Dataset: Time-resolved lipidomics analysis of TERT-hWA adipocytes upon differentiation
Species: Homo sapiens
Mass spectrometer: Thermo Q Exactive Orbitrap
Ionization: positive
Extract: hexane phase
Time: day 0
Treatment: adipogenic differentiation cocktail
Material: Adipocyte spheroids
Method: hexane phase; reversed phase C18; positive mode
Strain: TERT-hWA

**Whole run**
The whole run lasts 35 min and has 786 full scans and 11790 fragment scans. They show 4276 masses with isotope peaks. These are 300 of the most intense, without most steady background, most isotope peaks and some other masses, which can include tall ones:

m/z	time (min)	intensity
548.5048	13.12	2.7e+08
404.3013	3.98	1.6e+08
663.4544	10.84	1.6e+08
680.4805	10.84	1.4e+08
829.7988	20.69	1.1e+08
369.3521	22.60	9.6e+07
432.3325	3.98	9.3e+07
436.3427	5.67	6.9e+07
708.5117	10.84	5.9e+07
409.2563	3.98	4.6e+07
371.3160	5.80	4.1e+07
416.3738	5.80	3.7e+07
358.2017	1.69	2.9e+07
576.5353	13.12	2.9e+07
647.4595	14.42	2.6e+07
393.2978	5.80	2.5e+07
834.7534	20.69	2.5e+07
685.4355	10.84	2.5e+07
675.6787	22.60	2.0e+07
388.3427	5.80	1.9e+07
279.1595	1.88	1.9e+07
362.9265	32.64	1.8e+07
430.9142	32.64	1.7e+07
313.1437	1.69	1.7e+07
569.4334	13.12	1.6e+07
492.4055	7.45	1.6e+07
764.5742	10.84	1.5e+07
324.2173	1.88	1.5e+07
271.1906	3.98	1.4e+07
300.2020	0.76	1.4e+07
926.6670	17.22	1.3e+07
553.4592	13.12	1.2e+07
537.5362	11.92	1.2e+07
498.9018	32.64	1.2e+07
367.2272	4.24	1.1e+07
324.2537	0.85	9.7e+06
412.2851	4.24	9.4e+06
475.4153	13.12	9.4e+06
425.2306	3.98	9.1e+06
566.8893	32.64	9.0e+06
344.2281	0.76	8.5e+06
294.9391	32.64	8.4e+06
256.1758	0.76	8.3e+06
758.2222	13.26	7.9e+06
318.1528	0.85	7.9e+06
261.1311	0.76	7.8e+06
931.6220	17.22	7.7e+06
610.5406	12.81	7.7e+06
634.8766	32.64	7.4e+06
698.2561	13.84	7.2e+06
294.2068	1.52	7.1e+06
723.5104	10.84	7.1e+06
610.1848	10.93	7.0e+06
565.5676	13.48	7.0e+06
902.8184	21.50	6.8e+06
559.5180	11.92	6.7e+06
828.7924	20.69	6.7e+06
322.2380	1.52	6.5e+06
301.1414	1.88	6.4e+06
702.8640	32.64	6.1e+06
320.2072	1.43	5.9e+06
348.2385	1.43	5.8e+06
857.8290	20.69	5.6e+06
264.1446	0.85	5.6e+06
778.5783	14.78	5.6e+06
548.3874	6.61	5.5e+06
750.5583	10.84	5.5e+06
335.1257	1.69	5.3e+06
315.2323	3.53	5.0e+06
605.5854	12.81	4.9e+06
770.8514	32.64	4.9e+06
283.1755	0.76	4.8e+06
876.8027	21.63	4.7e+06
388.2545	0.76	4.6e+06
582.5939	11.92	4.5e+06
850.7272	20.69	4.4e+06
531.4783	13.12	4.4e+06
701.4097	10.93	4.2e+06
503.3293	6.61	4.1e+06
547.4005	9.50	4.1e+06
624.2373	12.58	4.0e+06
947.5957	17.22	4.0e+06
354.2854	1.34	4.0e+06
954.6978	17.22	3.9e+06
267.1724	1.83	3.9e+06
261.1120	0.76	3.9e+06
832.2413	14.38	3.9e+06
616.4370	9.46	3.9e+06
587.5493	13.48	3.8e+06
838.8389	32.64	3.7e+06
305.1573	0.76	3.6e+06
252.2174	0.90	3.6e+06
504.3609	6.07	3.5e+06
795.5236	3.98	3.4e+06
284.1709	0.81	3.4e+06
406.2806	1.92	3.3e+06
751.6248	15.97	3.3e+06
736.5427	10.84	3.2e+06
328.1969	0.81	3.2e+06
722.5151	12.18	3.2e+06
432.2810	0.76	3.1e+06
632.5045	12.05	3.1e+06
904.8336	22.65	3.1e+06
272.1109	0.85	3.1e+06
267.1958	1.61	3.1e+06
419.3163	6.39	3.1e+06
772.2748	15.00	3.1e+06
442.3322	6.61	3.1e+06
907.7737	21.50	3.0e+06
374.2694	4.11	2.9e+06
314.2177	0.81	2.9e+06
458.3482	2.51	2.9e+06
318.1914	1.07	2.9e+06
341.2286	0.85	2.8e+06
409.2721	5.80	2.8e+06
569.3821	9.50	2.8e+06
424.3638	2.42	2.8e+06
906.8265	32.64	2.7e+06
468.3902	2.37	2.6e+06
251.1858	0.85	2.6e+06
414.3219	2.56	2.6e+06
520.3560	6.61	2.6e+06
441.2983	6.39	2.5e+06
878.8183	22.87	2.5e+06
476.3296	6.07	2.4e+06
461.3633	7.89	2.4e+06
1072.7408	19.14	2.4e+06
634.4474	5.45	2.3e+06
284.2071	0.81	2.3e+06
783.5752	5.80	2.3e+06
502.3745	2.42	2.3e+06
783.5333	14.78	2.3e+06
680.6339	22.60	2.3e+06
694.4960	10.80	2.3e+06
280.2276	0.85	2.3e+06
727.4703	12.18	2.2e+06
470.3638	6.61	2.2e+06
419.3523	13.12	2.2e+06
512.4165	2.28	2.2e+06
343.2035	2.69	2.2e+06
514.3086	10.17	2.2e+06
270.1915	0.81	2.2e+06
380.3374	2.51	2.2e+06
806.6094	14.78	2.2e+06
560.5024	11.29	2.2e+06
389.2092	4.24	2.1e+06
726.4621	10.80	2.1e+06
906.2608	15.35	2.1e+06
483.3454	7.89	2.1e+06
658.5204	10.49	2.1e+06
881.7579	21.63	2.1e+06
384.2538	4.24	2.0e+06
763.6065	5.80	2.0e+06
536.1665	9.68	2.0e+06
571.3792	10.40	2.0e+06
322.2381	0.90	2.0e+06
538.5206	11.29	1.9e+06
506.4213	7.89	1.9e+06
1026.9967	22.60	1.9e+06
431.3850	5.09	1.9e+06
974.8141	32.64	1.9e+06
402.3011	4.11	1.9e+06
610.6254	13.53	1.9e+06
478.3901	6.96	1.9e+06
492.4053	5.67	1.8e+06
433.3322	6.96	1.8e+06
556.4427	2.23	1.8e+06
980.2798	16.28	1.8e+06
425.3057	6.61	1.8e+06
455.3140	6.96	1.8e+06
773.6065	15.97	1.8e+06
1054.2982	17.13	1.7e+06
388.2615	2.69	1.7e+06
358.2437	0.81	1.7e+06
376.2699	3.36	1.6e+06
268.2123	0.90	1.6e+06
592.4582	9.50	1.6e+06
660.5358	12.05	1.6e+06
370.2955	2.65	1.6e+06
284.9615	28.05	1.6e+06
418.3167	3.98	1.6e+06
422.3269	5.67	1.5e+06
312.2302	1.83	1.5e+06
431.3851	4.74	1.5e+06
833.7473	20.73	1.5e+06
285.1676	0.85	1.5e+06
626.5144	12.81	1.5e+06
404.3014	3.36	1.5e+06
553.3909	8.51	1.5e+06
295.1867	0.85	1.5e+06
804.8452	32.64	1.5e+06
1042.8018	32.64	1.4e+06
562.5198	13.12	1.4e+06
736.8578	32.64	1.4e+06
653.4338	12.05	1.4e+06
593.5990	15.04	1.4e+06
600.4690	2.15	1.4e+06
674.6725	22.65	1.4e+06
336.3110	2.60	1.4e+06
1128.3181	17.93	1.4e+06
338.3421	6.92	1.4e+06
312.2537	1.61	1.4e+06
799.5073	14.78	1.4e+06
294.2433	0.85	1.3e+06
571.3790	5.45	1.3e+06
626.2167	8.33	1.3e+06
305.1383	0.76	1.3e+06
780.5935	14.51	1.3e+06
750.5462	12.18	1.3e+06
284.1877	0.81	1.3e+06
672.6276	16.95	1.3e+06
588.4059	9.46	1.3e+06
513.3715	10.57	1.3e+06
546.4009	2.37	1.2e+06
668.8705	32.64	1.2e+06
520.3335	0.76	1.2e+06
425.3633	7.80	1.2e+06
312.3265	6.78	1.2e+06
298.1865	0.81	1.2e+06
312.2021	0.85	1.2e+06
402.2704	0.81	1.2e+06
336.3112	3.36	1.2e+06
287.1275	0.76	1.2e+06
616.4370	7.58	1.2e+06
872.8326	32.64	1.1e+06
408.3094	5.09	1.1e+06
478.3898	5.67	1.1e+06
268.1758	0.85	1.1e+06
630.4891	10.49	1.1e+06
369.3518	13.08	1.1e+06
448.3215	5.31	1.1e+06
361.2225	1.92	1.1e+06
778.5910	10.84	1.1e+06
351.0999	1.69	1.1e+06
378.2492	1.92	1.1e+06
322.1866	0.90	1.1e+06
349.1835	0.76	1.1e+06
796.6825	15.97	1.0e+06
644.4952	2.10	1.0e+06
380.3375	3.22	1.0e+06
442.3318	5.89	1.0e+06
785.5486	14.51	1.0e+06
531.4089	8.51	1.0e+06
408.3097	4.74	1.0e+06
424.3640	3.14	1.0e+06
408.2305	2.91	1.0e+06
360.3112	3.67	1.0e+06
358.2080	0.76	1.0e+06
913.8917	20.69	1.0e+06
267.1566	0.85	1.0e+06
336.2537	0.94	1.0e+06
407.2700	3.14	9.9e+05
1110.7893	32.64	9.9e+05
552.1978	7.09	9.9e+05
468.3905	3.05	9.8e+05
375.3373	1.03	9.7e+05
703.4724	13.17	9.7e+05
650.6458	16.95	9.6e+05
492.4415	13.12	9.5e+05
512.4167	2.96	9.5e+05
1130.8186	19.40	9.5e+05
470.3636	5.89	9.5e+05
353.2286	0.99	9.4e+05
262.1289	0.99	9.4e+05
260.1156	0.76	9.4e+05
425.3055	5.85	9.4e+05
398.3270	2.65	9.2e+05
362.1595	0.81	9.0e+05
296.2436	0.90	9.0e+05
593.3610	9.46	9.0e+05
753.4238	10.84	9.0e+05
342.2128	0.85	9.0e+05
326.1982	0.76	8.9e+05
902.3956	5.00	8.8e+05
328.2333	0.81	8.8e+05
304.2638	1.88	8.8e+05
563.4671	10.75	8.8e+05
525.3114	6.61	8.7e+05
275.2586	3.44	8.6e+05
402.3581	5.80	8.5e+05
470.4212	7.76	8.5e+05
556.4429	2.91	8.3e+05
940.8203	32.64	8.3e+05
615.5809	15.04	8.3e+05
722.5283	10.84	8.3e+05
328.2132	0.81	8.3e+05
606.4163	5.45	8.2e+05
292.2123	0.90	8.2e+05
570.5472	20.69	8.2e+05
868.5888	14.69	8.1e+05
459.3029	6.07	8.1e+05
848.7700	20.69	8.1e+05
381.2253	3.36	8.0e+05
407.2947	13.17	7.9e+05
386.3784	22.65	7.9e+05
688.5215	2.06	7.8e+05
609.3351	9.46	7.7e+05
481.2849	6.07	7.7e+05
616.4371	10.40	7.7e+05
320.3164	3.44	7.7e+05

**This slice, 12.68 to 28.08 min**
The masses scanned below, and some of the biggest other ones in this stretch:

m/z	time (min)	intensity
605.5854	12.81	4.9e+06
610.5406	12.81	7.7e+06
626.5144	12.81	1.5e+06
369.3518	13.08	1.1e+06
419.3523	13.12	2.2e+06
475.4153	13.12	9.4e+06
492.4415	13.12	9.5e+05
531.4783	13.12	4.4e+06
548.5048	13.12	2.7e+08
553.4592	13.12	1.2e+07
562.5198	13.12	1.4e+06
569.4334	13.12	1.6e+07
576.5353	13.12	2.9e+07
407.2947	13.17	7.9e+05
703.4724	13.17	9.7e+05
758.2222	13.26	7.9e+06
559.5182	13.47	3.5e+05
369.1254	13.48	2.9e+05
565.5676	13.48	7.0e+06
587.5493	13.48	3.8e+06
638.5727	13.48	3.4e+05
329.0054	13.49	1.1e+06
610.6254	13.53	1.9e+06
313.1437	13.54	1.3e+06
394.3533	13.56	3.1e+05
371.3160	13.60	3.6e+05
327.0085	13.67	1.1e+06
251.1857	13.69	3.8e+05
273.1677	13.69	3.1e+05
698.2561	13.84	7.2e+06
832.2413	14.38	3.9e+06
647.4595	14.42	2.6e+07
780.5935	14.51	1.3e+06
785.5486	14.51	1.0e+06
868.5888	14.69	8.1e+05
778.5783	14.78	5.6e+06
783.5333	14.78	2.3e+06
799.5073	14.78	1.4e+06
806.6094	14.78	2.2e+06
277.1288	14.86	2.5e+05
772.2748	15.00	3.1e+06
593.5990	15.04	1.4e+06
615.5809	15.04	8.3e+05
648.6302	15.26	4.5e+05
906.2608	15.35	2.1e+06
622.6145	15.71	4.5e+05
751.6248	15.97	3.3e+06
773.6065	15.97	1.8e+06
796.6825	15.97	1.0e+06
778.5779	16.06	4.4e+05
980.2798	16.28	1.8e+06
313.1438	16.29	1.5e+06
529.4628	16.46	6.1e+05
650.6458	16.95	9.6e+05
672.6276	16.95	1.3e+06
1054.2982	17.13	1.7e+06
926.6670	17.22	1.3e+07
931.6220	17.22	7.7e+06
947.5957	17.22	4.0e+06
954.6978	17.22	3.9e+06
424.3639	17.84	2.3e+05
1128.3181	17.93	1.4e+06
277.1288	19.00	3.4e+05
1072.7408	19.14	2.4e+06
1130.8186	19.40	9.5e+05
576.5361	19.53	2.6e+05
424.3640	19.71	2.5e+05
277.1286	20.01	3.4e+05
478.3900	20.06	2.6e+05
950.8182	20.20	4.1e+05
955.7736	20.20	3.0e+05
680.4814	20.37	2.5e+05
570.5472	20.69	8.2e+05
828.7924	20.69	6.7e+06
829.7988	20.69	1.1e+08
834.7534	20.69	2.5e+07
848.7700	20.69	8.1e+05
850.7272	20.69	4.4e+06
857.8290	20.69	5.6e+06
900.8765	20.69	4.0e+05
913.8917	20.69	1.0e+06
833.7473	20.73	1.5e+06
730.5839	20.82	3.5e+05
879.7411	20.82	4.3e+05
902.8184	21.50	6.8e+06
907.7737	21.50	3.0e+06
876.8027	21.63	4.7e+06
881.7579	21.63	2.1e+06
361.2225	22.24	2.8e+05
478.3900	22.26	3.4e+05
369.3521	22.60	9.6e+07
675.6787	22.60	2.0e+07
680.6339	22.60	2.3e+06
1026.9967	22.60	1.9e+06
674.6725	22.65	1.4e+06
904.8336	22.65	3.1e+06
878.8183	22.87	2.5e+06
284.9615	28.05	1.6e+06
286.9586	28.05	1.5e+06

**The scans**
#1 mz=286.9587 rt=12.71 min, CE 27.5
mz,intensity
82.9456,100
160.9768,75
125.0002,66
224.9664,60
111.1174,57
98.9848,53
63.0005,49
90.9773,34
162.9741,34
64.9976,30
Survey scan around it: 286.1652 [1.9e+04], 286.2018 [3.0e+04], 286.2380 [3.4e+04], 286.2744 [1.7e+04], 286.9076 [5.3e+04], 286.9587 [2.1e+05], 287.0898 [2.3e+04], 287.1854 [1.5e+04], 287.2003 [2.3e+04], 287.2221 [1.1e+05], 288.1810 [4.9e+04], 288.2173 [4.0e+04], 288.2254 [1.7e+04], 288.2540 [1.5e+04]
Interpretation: Composition C6H13Cl3O4P+; not identified further. The selected precursor is its M+2 isotope peak. The spectrum may be mixed.

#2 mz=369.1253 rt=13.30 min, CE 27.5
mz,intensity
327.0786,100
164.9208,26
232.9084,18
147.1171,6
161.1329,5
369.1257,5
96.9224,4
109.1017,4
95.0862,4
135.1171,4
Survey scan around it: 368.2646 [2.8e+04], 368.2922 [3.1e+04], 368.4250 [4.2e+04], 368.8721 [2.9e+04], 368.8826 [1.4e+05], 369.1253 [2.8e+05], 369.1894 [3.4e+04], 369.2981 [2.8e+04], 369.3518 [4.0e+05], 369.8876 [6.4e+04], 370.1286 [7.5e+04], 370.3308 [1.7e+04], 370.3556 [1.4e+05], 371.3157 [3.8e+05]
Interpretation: Likely formula C21H21O4P ([M+H]+, ion C21H22O4P+). Confidence 0.94. Class: Organic phosphoric acids and derivatives.
Chance of each structure for C21H21O4P [M+H]+: 2-Isopropylphenyl diphenyl phosphate, CC(C)c1ccccc1OP(=O)(Oc1ccccc1)Oc1ccccc1 0.24 | diphenyl (4-propan-2-ylphenyl) phosphate, CC(C)c1ccc(OP(=O)(Oc2ccccc2)Oc2ccccc2)cc1 0.07 | other 0.69
Peak formulas, by exact mass: 109.1017 C8H13+ | 147.1171 C11H15+ | 161.1329 C12H17+ | 327.0786 C18H16O4P+ (C3H6 lost) | 369.1257 C21H22O4P+ precursor

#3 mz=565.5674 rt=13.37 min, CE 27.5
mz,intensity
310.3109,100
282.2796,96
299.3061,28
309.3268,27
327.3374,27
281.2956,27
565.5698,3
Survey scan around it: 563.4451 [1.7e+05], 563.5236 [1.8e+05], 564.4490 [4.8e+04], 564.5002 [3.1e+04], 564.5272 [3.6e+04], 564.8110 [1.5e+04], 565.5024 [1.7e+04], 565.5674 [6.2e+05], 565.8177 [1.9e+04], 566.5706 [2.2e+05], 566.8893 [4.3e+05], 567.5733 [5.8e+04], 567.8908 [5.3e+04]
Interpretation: Composition C36H73N2O2+; not identified further. Confidence 1.00. Class: Fatty Acyls.
Peak formulas, by exact mass: 281.2956 C18H37N2+ | 282.2796 C18H36NO+ | 299.3061 C18H39N2O+ | 309.3268 C20H41N2+ | 310.3109 C20H40NO+ | 327.3374 C20H43N2O+ | 565.5698 C36H73N2O2+ precursor

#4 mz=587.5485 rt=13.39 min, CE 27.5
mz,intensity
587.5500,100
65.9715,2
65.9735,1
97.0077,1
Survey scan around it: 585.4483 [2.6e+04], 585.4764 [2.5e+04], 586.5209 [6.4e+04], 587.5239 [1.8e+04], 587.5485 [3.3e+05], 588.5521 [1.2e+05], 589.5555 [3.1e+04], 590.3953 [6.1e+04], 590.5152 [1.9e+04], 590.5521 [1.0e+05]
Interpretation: Composition C36H72N2NaO2+; not identified further. This ion alone may not settle the call.

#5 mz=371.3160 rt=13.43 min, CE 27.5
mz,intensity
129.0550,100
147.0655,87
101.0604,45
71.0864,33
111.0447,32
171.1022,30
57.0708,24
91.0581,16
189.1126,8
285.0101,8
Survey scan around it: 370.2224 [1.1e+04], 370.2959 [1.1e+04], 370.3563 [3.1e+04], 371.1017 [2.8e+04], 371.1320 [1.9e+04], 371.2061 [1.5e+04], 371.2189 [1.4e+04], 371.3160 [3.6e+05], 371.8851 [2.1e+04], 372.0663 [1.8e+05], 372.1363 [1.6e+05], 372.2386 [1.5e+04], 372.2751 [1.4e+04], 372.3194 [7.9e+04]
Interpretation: [M+H]+ of C22H42O4; best candidate, uncertain: Di(2-ethylhexyl) adipate, CCCCC(CC)COC(=O)CCCCC(=O)OCC(CC)CCCC. Confidence 0.67. Class: Fatty Acyls.
Chance of each structure for C22H42O4 [M+H]+: Di(2-ethylhexyl) adipate, CCCCC(CC)COC(=O)CCCCC(=O)OCC(CC)CCCC 0.67 | Dioctyl adipate, CCCCCCCCOC(=O)CCCCC(=O)OCCCCCCCC 0.08 | other 0.25
Peak formulas, by exact mass: 57.0708 C4H9+ | 71.0864 C5H11+ | 101.0604 C5H9O2+ | 111.0447 C6H7O2+ | 129.0550 C6H9O3+ | 147.0655 C6H11O4+ | 171.1022 C9H15O3+ | 189.1126 C9H17O4+

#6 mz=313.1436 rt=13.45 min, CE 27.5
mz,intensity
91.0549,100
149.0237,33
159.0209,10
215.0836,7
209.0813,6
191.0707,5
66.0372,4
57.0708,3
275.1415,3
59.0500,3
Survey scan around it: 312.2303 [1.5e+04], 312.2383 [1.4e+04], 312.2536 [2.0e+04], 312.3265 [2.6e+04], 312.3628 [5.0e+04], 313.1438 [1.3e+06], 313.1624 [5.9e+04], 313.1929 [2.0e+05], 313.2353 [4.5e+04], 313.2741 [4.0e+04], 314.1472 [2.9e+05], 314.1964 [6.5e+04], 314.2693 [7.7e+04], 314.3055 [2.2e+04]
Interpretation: [M+H]+ of C19H20O4; probably Benzyl butyl phthalate, CCCCOC(=O)c1ccccc1C(=O)OCc1ccccc1 or a near isomer. Confidence 0.83. Class: Benzene and substituted derivatives.
Peak formulas, by exact mass: 91.0549 C7H7+ | 149.0237 C8H5O3+ | 191.0707 C11H11O3+ | 209.0813 C11H13O4+

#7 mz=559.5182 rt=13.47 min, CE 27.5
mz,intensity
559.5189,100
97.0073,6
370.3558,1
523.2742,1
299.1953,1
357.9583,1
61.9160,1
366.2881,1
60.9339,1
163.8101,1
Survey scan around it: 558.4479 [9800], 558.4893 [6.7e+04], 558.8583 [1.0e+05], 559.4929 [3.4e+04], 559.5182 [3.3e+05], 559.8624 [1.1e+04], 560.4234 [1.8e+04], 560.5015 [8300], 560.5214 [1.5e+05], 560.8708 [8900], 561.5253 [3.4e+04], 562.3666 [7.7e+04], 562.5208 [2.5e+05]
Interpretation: Composition C34H68N2NaO2+; not identified further. This ion alone may not settle the call.

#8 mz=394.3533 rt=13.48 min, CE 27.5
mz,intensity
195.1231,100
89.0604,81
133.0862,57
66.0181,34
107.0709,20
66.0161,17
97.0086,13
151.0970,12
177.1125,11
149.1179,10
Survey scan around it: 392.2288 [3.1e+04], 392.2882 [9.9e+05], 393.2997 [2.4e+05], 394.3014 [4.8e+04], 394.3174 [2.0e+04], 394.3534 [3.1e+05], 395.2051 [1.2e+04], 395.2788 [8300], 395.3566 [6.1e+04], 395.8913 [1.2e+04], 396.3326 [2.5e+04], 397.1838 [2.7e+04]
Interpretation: Likely formula C21H44O5 ([M+NH4]+, ion C21H48NO5+). Confidence 0.94. Class: Organooxygen compounds.
Chance of each structure for C21H44O5 [M+NH4]+: 2-[2-[2-(2-tridecoxyethoxy)ethoxy]ethoxy]ethanol, CCCCCCCCCCCCCOCCOCCOCCOCCO 0.13 | 2-[2-[2-(2-tridecan-7-yloxyethoxy)ethoxy]ethoxy]ethanol, CCCCCCC(CCCCCC)OCCOCCOCCOCCO 0.06 | CCCCCCCCCCCC(C)OCCOCCOCCOCCO (in silico) 0.04 | other 0.77
Peak formulas, by exact mass: 107.0709 C4H11O3+ | 149.1179 C7H17O3+ | 151.0970 C6H15O4+ | 195.1231 C8H19O5+

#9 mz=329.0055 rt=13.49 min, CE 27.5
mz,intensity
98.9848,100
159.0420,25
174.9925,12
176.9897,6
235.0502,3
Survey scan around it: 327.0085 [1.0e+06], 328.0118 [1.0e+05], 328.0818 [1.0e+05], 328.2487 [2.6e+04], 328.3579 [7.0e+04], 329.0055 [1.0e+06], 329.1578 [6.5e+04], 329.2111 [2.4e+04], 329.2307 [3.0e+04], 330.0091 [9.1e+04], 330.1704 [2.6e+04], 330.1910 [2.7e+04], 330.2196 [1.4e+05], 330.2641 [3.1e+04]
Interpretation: Tentative composition C9H19Cl3O4P+. The selected precursor is its M+2 isotope peak.

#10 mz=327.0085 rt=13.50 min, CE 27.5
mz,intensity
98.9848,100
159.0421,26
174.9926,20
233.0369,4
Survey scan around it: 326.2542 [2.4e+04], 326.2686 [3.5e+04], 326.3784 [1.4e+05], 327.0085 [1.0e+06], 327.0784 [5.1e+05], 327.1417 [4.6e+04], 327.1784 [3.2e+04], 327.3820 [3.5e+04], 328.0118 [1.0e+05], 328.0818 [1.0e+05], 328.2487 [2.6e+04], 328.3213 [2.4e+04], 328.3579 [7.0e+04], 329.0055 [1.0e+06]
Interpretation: Tentative composition C9H19Cl3O4P+.

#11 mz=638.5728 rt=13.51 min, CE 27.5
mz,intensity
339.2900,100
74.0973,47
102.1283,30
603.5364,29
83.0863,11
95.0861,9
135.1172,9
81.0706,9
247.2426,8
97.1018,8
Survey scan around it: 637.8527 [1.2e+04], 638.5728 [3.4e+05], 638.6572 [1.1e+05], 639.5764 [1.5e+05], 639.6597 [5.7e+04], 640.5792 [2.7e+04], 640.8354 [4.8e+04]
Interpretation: Composition C39H76NO5+; not identified further. Confidence 1.00. Class: Glycerolipids.
Peak formulas, by exact mass: 81.0706 C6H9+ | 83.0863 C6H11+ | 95.0861 C7H11+ | 97.1018 C7H13+ | 135.1172 C10H15+ | 247.2426 C18H31+ | 339.2900 C21H39O3+ | 603.5364 C39H71O4+ (H2O + NH3 lost)

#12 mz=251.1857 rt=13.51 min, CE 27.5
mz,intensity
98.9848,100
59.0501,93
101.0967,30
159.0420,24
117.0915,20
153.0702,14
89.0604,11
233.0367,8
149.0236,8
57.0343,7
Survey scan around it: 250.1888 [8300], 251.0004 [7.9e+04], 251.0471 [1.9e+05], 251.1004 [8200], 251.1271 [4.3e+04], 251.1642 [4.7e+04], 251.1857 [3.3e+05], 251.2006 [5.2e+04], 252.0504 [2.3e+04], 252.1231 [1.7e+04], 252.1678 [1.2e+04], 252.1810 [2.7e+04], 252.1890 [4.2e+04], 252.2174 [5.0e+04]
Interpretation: Likely formula C12H26O5 ([M+H]+, ion C12H27O5+). Confidence 0.98. Class: Organooxygen compounds. The spectrum may be mixed.
Chance of each structure for C12H26O5 [M+H]+: Tetrapropylene glycol, CC(O)COC(C)COC(C)COC(C)CO 0.31 | 1-[2-[2-(2-hydroxypropoxy)propoxy]propoxy]propan-2-ol, CC(O)COCC(C)OCC(C)OCC(C)O 0.06 | 3-[3-[3-(3-hydroxypropoxy)propoxy]propoxy]propan-1-ol, OCCCOCCCOCCCOCCCO 0.05 | CC(O)COC(C)COCC(C)OCC(C)O 0.03 | other 0.55
Peak formulas, by exact mass: 57.0343 C3H5O+ | 59.0501 C3H7O+ | 89.0604 C4H9O2+ | 101.0967 C6H13O+ | 117.0915 C6H13O2+

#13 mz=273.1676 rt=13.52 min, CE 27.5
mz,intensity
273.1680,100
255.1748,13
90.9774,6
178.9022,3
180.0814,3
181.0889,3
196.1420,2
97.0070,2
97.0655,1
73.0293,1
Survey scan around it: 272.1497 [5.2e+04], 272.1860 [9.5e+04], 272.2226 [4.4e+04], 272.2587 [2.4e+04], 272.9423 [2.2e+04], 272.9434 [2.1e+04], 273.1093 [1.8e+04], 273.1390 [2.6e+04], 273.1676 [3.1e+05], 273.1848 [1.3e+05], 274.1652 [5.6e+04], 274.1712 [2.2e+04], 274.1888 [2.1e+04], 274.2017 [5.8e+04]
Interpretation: Composition C12H26NaO5+; not identified further. This ion alone may not settle the call.

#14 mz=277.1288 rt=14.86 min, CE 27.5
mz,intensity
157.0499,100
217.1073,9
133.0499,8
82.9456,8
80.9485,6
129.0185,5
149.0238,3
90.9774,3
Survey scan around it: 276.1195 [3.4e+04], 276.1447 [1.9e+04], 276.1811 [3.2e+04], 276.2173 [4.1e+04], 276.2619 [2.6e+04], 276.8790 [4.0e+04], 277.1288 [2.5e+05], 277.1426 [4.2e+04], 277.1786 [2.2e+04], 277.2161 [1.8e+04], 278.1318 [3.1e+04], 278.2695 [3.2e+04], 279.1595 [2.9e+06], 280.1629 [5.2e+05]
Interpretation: [M+H]+ of C12H20O7, probably Triethyl citrate, CCOC(=O)CC(O)(CC(=O)OCC)C(=O)OCC. Confidence 0.88. Class: Carboxylic acids and derivatives.
Chance of each structure for C12H20O7 [M+H]+: Triethyl citrate, CCOC(=O)CC(O)(CC(=O)OCC)C(=O)OCC 0.88 | other 0.12
Peak formulas, by exact mass: 129.0185 C5H5O4+ | 133.0499 C5H9O4+ | 157.0499 C7H9O4+ | 217.1073 C10H17O5+ (C2H4O2 lost)

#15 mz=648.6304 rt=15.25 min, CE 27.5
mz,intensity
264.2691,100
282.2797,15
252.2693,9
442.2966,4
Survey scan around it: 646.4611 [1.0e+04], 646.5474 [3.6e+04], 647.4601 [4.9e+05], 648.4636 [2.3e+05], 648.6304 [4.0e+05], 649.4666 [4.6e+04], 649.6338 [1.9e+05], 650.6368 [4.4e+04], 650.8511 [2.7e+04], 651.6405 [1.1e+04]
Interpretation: [M+H]+ of Cer 18:1;O2/24:1, C42H81NO3 (rule-based lipid annotation).
Peak formulas, by exact mass: 252.2693 C17H34N+ | 264.2691 C18H34N+ | 282.2797 C18H36NO+

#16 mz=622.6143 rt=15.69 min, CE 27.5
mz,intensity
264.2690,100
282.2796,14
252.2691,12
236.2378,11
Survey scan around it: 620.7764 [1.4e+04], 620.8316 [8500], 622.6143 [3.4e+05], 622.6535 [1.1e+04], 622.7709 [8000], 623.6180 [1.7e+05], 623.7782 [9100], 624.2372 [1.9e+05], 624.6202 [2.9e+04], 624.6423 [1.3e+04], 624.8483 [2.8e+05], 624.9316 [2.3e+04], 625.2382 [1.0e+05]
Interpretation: [M+H]+ of Cer 18:1;O2/22:0, C40H79NO3 (rule-based lipid annotation).
Peak formulas, by exact mass: 236.2378 C16H30N+ | 252.2691 C17H34N+ | 264.2690 C18H34N+ | 282.2796 C18H36NO+

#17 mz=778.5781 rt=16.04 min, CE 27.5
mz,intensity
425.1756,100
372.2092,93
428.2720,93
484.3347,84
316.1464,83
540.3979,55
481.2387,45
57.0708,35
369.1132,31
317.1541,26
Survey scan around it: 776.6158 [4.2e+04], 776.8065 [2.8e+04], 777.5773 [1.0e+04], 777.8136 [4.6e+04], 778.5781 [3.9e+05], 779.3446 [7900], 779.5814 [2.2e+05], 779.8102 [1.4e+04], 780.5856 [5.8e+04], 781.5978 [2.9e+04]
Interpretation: No confident formula. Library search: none.

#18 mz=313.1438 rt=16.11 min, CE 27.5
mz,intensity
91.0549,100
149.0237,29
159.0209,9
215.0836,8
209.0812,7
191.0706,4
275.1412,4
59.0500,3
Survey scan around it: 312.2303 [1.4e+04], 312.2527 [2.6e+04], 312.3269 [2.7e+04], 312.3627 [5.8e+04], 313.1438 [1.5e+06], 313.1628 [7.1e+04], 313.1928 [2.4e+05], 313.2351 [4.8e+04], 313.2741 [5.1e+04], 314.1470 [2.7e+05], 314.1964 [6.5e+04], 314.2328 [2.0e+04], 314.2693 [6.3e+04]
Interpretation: Composition C19H21O4+; not identified further. Confidence 1.00. Class: Benzene and substituted derivatives.
Peak formulas, by exact mass: 91.0549 C7H7+ | 149.0237 C8H5O3+ | 191.0706 C11H11O3+ | 209.0812 C11H13O4+

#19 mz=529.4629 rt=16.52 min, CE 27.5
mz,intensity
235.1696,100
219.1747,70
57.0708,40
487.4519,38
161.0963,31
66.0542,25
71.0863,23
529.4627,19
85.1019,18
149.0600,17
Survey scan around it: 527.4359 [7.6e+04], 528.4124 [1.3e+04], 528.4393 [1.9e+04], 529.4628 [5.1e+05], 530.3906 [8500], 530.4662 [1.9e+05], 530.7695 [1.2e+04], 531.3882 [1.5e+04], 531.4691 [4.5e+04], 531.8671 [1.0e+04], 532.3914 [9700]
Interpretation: Tentative composition C35H61O3+. Confidence 0.69.
Peak formulas, by exact mass: 57.0708 C4H9+ | 71.0863 C5H11+ | 85.1019 C6H13+ | 149.0600 C9H9O2+ | 161.0963 C11H13O+ | 219.1747 C15H23O+ | 235.1696 C15H23O2+ | 487.4519 C33H59O2+ (C2H2O lost) | 529.4627 C35H61O3+ precursor

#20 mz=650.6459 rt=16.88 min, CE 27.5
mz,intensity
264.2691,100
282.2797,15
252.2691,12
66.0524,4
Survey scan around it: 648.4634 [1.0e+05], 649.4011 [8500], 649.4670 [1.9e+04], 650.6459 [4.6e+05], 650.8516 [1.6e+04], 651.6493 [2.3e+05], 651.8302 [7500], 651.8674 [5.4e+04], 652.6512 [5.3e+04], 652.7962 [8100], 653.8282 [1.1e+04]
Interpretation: The fragments point to ceramide: Cer 18:1;O2/24:0, C42H83NO3, [M+H]+.
Peak formulas, by exact mass: 252.2691 C17H34N+ | 264.2691 C18H34N+ | 282.2797 C18H36NO+

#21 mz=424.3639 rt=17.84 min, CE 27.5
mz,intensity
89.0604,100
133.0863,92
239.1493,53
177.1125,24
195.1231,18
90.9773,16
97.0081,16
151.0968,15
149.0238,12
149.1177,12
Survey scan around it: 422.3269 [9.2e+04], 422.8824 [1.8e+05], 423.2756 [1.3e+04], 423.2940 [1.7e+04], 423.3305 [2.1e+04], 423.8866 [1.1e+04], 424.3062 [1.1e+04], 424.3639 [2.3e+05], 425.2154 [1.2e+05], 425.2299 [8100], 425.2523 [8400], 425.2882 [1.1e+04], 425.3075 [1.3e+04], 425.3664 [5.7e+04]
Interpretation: [M+NH4]+ of C22H46O6; probably Laureth-5, CCCCCCCCCCCCOCCOCCOCCOCCOCCO or a near isomer. Confidence 0.75. Class: Organooxygen compounds.
Chance of each structure for C22H46O6 [M+NH4]+: Laureth-5, CCCCCCCCCCCCOCCOCCOCCOCCOCCO 0.47 | CCCCCCCCCCC(C)OCCOCCOCCOCCOCCO 0.17 | CCCCCCCCCC(CC)OCCOCCOCCOCCOCCO 0.09 | CCCCCCCC(CCCC)OCCOCCOCCOCCOCCO 0.04 | other 0.23
Peak formulas, by exact mass: 149.1177 C7H17O3+ | 151.0968 C6H15O4+ | 195.1231 C8H19O5+ | 239.1493 C10H23O6+

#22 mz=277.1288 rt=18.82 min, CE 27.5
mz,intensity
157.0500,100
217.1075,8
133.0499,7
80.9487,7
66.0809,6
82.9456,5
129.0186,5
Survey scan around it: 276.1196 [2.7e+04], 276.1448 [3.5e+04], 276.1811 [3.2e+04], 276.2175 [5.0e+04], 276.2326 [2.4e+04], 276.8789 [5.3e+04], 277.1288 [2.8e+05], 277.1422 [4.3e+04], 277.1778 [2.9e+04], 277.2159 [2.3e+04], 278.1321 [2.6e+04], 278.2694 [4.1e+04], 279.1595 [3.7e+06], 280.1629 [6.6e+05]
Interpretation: [M+H]+ of C12H20O7, probably Triethyl citrate, CCOC(=O)CC(O)(CC(=O)OCC)C(=O)OCC. Confidence 0.87. Class: Carboxylic acids and derivatives.
Chance of each structure for C12H20O7 [M+H]+: Triethyl citrate, CCOC(=O)CC(O)(CC(=O)OCC)C(=O)OCC 0.87 | other 0.13
Peak formulas, by exact mass: 129.0186 C5H5O4+ | 133.0499 C5H9O4+ | 157.0500 C7H9O4+ | 217.1075 C10H17O5+ (C2H4O2 lost)

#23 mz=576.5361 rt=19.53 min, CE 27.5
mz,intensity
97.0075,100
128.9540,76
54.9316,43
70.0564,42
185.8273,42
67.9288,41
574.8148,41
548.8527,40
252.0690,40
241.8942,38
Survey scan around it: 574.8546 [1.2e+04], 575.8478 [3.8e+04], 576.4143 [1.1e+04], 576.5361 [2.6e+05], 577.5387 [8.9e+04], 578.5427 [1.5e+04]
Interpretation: Likely inorganic or metal-containing ion. Confidence 0.65.

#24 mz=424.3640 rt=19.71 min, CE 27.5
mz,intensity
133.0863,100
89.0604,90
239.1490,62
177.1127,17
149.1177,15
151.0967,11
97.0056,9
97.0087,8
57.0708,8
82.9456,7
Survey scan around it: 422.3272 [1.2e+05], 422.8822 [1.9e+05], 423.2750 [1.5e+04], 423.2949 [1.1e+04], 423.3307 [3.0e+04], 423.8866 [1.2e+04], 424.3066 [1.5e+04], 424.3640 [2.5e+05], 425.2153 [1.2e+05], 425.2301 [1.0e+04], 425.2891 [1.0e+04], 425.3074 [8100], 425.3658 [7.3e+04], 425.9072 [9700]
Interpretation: [M+NH4]+ of C22H46O6; probably Laureth-5, CCCCCCCCCCCCOCCOCCOCCOCCOCCO or a near isomer. Confidence 0.76. Class: Organooxygen compounds.
Chance of each structure for C22H46O6 [M+NH4]+: Laureth-5, CCCCCCCCCCCCOCCOCCOCCOCCOCCO 0.48 | CCCCCCCCCCC(C)OCCOCCOCCOCCOCCO 0.17 | CCCCCCCCCC(CC)OCCOCCOCCOCCOCCO 0.09 | CCCCCCCC(CCCC)OCCOCCOCCOCCOCCO 0.04 | other 0.22
Peak formulas, by exact mass: 57.0708 C4H9+ | 149.1177 C7H17O3+ | 151.0967 C6H15O4+ | 239.1490 C10H23O6+

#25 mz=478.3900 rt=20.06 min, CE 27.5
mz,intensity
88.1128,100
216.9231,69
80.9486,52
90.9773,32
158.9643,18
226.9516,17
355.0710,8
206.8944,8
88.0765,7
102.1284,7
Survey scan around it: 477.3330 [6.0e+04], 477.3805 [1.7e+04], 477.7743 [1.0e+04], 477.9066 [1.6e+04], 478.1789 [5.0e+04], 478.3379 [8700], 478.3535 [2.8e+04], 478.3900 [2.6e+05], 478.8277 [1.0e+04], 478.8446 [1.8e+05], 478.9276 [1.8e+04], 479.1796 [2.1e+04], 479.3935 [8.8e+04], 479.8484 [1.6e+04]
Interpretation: Low-mass fragments fit 102.1284 C6H16N+, 88.1128 C5H14N+. No confident formula. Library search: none. The spectrum may be mixed.

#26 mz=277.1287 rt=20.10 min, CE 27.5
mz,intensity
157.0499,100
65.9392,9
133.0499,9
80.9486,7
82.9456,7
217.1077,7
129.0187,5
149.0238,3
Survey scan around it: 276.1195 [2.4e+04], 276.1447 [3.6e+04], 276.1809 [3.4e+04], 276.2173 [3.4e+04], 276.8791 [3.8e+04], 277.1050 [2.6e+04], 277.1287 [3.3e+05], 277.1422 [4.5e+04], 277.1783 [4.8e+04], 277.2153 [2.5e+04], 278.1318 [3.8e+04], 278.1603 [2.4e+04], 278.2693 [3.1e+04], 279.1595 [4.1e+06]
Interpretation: [M+H]+ of C12H20O7, probably Triethyl citrate, CCOC(=O)CC(O)(CC(=O)OCC)C(=O)OCC. Confidence 0.88. Class: Carboxylic acids and derivatives.
Chance of each structure for C12H20O7 [M+H]+: Triethyl citrate, CCOC(=O)CC(O)(CC(=O)OCC)C(=O)OCC 0.88 | other 0.12
Peak formulas, by exact mass: 129.0187 C5H5O4+ | 133.0499 C5H9O4+ | 157.0499 C7H9O4+ | 217.1077 C10H17O5+ (C2H4O2 lost)

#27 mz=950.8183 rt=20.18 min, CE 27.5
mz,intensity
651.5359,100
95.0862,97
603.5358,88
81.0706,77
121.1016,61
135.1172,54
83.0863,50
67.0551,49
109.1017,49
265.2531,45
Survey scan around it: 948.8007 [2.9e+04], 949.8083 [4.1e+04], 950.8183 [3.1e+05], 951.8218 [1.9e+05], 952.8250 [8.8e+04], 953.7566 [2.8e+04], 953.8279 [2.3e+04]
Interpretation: [M+NH4]+ of TG 58:7, C61H104O6 (rule-based lipid annotation).
Peak formulas, by exact mass: 67.0551 C5H7+ | 81.0706 C6H9+ | 83.0863 C6H11+ | 95.0862 C7H11+ | 109.1017 C8H13+ | 121.1016 C9H13+ | 135.1172 C10H15+ | 265.2531 C18H33O+ | 603.5358 C39H71O4+ | 651.5359 C43H71O4+

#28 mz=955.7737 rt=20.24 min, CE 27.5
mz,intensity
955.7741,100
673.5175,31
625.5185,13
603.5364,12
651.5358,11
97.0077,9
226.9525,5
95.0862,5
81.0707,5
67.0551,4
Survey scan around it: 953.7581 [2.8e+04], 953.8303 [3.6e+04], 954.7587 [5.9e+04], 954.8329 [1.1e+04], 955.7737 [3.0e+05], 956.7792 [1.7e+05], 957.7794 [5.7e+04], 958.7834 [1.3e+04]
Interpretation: Elutes with scan 27, and the two masses fit one molecule, C61H104O6, as [M+NH4]+ there and [M+Na]+ here. That would make the ion C61H104NaO6+.
Peak formulas, by exact mass: 67.0551 C5H7+ | 81.0707 C6H9+ | 95.0862 C7H11+ | 603.5364 C39H71O4+ | 625.5185 C39H70NaO4+ | 673.5175 C43H70NaO4+ | 955.7741 C61H104NaO6+ precursor

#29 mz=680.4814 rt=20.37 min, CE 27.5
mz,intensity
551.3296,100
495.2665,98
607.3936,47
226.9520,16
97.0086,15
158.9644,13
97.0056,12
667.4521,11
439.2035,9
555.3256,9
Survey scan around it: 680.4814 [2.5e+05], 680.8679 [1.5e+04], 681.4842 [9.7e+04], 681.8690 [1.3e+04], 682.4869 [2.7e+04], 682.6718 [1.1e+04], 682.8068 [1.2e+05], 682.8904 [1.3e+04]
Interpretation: [M+NH4]+ of C42H63O4P; best candidate, uncertain: Tris(2,4-di-tert-butylphenyl)phosphate, CC(C)(C)c1ccc(OP(=O)(Oc2ccc(C(C)(C)C)cc2C(C)(C)C)Oc2ccc(C(C)(C)C)cc2C(C)(C)C)c(C(C)(C)C)c1. Confidence 0.62. Class: Organic phosphoric acids and derivatives.
Chance of each structure for C42H63O4P [M+NH4]+: Tris(2,4-di-tert-butylphenyl)phosphate, CC(C)(C)c1ccc(OP(=O)(Oc2ccc(C(C)(C)C)cc2C(C)(C)C)Oc2ccc(C(C)(C)C)cc2C(C)(C)C)c(C(C)(C)C)c1 0.62 | other 0.38
Peak formulas, by exact mass: 97.0056 CH6O3P+ | 439.2035 C26H32O4P+ | 495.2665 C30H40O4P+ | 551.3296 C34H48O4P+ | 607.3936 C38H56O4P+ (C4H11N lost)

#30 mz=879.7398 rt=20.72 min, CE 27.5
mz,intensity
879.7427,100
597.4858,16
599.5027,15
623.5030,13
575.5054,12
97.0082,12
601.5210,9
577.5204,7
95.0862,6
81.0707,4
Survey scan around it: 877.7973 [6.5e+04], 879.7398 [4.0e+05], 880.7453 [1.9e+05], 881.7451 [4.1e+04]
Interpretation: Likely formula C55H100O6 ([M+Na]+, ion C55H100NaO6+). Confidence 0.86. Class: Glycerolipids. A better scan would help confirm this.
Peak formulas, by exact mass: 81.0707 C6H9+ | 95.0862 C7H11+ | 575.5054 C37H67O4+ | 577.5204 C37H69O4+ | 597.4858 C37H66NaO4+ | 599.5027 C37H68NaO4+ | 601.5210 C39H69O4+ | 623.5030 C39H68NaO4+ | 879.7427 C55H100NaO6+ precursor

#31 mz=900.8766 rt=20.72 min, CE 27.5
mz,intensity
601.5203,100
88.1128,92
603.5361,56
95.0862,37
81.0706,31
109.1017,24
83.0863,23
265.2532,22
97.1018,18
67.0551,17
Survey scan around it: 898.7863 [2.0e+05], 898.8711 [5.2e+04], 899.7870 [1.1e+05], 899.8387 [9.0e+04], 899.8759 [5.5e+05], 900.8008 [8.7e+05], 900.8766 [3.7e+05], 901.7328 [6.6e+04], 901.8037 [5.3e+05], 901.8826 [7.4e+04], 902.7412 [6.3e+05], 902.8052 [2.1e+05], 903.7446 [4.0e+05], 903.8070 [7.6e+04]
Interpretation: Low-mass fragments fit 109.1017 C8H13+, 97.1018 C7H13+, 95.0862 C7H11+, 88.1128 C5H14N+. No confident formula. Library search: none. The spectrum may be mixed.

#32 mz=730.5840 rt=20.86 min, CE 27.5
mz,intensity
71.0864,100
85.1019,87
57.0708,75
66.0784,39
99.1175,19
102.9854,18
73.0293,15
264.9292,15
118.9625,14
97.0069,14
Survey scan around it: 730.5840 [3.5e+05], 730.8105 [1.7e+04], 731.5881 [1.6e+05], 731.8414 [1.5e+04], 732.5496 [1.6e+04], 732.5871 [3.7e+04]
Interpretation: Low-mass fragments fit 99.1175 C7H15+. No confident formula. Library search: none.

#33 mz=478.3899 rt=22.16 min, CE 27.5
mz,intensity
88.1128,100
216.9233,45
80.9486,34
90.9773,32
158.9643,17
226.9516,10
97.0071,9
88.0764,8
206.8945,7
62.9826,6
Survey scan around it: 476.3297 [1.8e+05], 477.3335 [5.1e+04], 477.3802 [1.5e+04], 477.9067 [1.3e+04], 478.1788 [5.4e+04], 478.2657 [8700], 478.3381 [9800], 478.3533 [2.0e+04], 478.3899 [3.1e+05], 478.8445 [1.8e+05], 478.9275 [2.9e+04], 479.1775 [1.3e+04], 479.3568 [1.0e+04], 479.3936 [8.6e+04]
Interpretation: Low-mass fragments fit 88.1128 C5H14N+, 88.0764 C4H10NO+. No confident formula. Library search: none.

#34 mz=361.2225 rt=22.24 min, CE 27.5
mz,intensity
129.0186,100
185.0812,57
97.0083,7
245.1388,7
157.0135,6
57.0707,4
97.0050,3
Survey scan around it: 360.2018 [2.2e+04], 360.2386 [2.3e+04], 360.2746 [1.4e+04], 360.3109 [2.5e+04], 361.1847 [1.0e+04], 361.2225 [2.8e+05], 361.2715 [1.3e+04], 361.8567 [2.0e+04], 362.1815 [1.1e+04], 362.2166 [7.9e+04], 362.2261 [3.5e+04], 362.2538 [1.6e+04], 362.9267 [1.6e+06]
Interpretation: [M+H]+ of C18H32O7, probably Tributyl citrate, CCCCOC(=O)CC(O)(CC(=O)OCCCC)C(=O)OCCCC. Confidence 0.82. Class: Carboxylic acids and derivatives.
Chance of each structure for C18H32O7 [M+H]+: Tributyl citrate, CCCCOC(=O)CC(O)(CC(=O)OCCCC)C(=O)OCCCC 0.82 | tris(2-methylpropyl) 2-hydroxypropane-1,2,3-tricarboxylate, CC(C)COC(=O)CC(O)(CC(=O)OCC(C)C)C(=O)OCC(C)C 0.05 | other 0.13
Peak formulas, by exact mass: 129.0186 C5H5O4+ | 157.0135 C6H5O5+ | 185.0812 C9H13O4+ | 245.1388 C12H21O5+ (piece *C(O)(CC(=O)OCCCC)C(=O)OCCCC)

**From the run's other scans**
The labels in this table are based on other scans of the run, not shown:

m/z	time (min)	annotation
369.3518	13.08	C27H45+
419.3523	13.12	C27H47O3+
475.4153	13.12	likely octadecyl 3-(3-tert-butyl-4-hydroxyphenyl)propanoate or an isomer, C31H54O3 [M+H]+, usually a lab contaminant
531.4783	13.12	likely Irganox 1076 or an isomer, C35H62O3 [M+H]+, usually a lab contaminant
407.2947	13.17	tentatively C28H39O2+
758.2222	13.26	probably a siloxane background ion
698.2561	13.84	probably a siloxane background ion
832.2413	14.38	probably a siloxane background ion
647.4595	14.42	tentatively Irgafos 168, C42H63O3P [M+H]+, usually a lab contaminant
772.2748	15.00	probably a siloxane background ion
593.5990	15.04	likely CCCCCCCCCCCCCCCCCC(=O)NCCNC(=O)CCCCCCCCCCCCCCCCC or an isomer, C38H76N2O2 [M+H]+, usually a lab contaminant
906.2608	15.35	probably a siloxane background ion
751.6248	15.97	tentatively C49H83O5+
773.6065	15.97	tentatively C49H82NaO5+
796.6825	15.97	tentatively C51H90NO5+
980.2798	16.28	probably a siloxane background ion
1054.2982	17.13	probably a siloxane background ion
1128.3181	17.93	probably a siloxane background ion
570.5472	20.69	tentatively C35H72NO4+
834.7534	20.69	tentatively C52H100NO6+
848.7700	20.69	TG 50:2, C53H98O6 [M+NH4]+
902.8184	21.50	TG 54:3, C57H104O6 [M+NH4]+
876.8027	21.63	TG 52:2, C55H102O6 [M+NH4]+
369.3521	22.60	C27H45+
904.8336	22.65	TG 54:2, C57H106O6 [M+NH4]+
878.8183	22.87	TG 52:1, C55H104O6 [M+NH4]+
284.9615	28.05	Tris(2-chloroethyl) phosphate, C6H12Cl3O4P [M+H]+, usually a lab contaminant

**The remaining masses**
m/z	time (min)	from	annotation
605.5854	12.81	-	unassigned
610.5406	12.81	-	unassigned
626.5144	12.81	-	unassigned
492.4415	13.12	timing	probably [M+NH4]+ of the molecule that gives 475.4153 (C31H54O3), usually a lab contaminant
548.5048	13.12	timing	probably [M+NH4]+ of the molecule that gives 531.4783 (likely Irganox 1076 or an isomer), usually a lab contaminant
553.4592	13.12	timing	probably [M+Na]+ of the molecule that gives 531.4783 (likely Irganox 1076 or an isomer), usually a lab contaminant
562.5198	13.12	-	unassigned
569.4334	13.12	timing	probably [M+K]+ of the molecule that gives 531.4783 (likely Irganox 1076 or an isomer), usually a lab contaminant
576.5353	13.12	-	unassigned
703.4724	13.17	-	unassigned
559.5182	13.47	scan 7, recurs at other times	probably C34H68N2NaO2+ (perhaps background, or a peak's tail)
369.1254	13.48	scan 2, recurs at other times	probably C21H21O4P [M+H]+ (perhaps background, or a peak's tail)
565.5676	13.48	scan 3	C36H73N2O2+
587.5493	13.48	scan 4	probably C36H72N2NaO2+
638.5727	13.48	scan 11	C39H76NO5+
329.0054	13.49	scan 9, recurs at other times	perhaps an isotope peak of C9H19Cl3O4P+ (perhaps background, or a peak's tail)
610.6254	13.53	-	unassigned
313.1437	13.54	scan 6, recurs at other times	likely Benzyl butyl phthalate or an isomer, C19H20O4 [M+H]+, usually a lab contaminant (perhaps background, or a peak's tail)
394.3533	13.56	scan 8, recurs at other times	probably C21H44O5 [M+NH4]+ (perhaps background, or a peak's tail)
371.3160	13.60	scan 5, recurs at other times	tentatively Di(2-ethylhexyl) adipate, C22H42O4 [M+H]+, usually a lab contaminant (perhaps background, or a peak's tail)
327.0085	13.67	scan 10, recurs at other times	tentatively C9H19Cl3O4P+ (perhaps background, or a peak's tail)
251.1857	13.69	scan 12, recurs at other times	probably C12H26O5 [M+H]+ (the spectrum may be mixed) (perhaps background, or a peak's tail)
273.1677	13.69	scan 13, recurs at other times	probably C12H26NaO5+ (perhaps background, or a peak's tail)
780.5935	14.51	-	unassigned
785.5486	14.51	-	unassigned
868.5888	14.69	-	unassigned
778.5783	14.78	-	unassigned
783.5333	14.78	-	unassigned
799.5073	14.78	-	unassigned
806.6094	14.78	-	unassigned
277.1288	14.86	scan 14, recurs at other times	likely Triethyl citrate, C12H20O7 [M+H]+, usually a lab contaminant (perhaps background, or a peak's tail)
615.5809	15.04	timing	probably [M+Na]+ of the molecule that gives 593.5990 (C38H76N2O2), usually a lab contaminant
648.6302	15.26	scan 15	Cer 18:1;O2/24:1, C42H81NO3 [M+H]+
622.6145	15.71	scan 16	Cer 18:1;O2/22:0, C40H79NO3 [M+H]+
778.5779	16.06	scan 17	unassigned
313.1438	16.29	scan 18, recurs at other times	C19H21O4+ (perhaps background, or a peak's tail)
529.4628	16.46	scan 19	tentatively C35H61O3+
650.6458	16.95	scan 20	Cer 18:1;O2/24:0, C42H83NO3 [M+H]+
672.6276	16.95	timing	probably [M+Na]+ of the molecule that gives 650.6458 (Cer 18:1;O2/24:0)
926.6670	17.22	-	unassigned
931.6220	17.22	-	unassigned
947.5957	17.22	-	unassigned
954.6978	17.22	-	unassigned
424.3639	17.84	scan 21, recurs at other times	likely Laureth-5 or an isomer, C22H46O6 [M+NH4]+, usually a lab contaminant (perhaps background, or a peak's tail)
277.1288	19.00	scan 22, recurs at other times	likely Triethyl citrate, C12H20O7 [M+H]+, usually a lab contaminant (perhaps background, or a peak's tail)
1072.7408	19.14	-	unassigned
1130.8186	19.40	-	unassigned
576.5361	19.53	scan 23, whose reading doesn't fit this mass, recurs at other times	unassigned (perhaps background, or a peak's tail)
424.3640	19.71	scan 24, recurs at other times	likely Laureth-5 or an isomer, C22H46O6 [M+NH4]+, usually a lab contaminant (perhaps background, or a peak's tail)
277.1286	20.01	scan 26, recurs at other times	likely Triethyl citrate, C12H20O7 [M+H]+, usually a lab contaminant (perhaps background, or a peak's tail)
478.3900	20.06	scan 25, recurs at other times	unassigned (perhaps background, or a peak's tail)
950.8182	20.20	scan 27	TG 58:7, C61H104O6 [M+NH4]+
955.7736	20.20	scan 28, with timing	probably [M+Na]+ of the molecule that gives 950.8182 (TG 58:7)
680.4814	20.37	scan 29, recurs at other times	tentatively Tris(2,4-di-tert-butylphenyl)phosphate, C42H63O4P [M+NH4]+, usually a lab contaminant (perhaps background, or a peak's tail)
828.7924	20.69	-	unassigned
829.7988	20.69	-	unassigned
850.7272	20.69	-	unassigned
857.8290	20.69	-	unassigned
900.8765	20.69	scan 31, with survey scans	probably an isotope peak of 899.8763
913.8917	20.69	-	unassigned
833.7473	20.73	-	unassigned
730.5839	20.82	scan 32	unassigned
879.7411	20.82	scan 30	probably C55H100O6 [M+Na]+
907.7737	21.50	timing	probably [M+Na]+ of the molecule that gives 902.8184 (TG 54:3)
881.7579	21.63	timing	probably [M+Na]+ of the molecule that gives 876.8027 (TG 52:2)
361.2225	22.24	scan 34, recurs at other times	likely Tributyl citrate, C18H32O7 [M+H]+, usually a lab contaminant (perhaps background, or a peak's tail)
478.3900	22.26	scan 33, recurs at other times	unassigned (perhaps background, or a peak's tail)
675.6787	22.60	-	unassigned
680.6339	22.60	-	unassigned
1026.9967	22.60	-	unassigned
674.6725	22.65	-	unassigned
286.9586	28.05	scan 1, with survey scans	probably an isotope peak of 284.9615

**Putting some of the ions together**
- At 13.12 min, 2 masses probably come from one molecule, likely octadecyl 3-(3-tert-butyl-4-hydroxyphenyl)propanoate or an isomer (C31H54O3), usually a lab contaminant: 475.4153 [M+H]+ and 492.4415 [M+NH4]+.
- At 13.12 min, 4 masses probably come from one molecule, likely Irganox 1076 or an isomer (C35H62O3), usually a lab contaminant: 531.4783 [M+H]+, 553.4592 [M+Na]+, 548.5048 [M+NH4]+ and 569.4334 [M+K]+.
- At 15.04 min, 2 masses probably come from one molecule, likely CCCCCCCCCCCCCCCCCC(=O)NCCNC(=O)CCCCCCCCCCCCCCCCC or an isomer (C38H76N2O2), usually a lab contaminant: 593.5990 [M+H]+ and 615.5809 [M+Na]+.
- At 16.95 min, 2 masses probably come from one molecule, Cer 18:1;O2/24:0 (C42H83NO3): 650.6458 [M+H]+ and 672.6276 [M+Na]+.
- At 20.20 min, 2 masses probably come from one molecule, TG 58:7 (C61H104O6): 950.8182 [M+NH4]+ and 955.7736 [M+Na]+.
- At 21.50 min, 2 masses probably come from one molecule, TG 54:3 (C57H104O6): 902.8184 [M+NH4]+ and 907.7737 [M+Na]+.
- At 21.63 min, 2 masses probably come from one molecule, TG 52:2 (C55H102O6): 876.8027 [M+NH4]+ and 881.7579 [M+Na]+.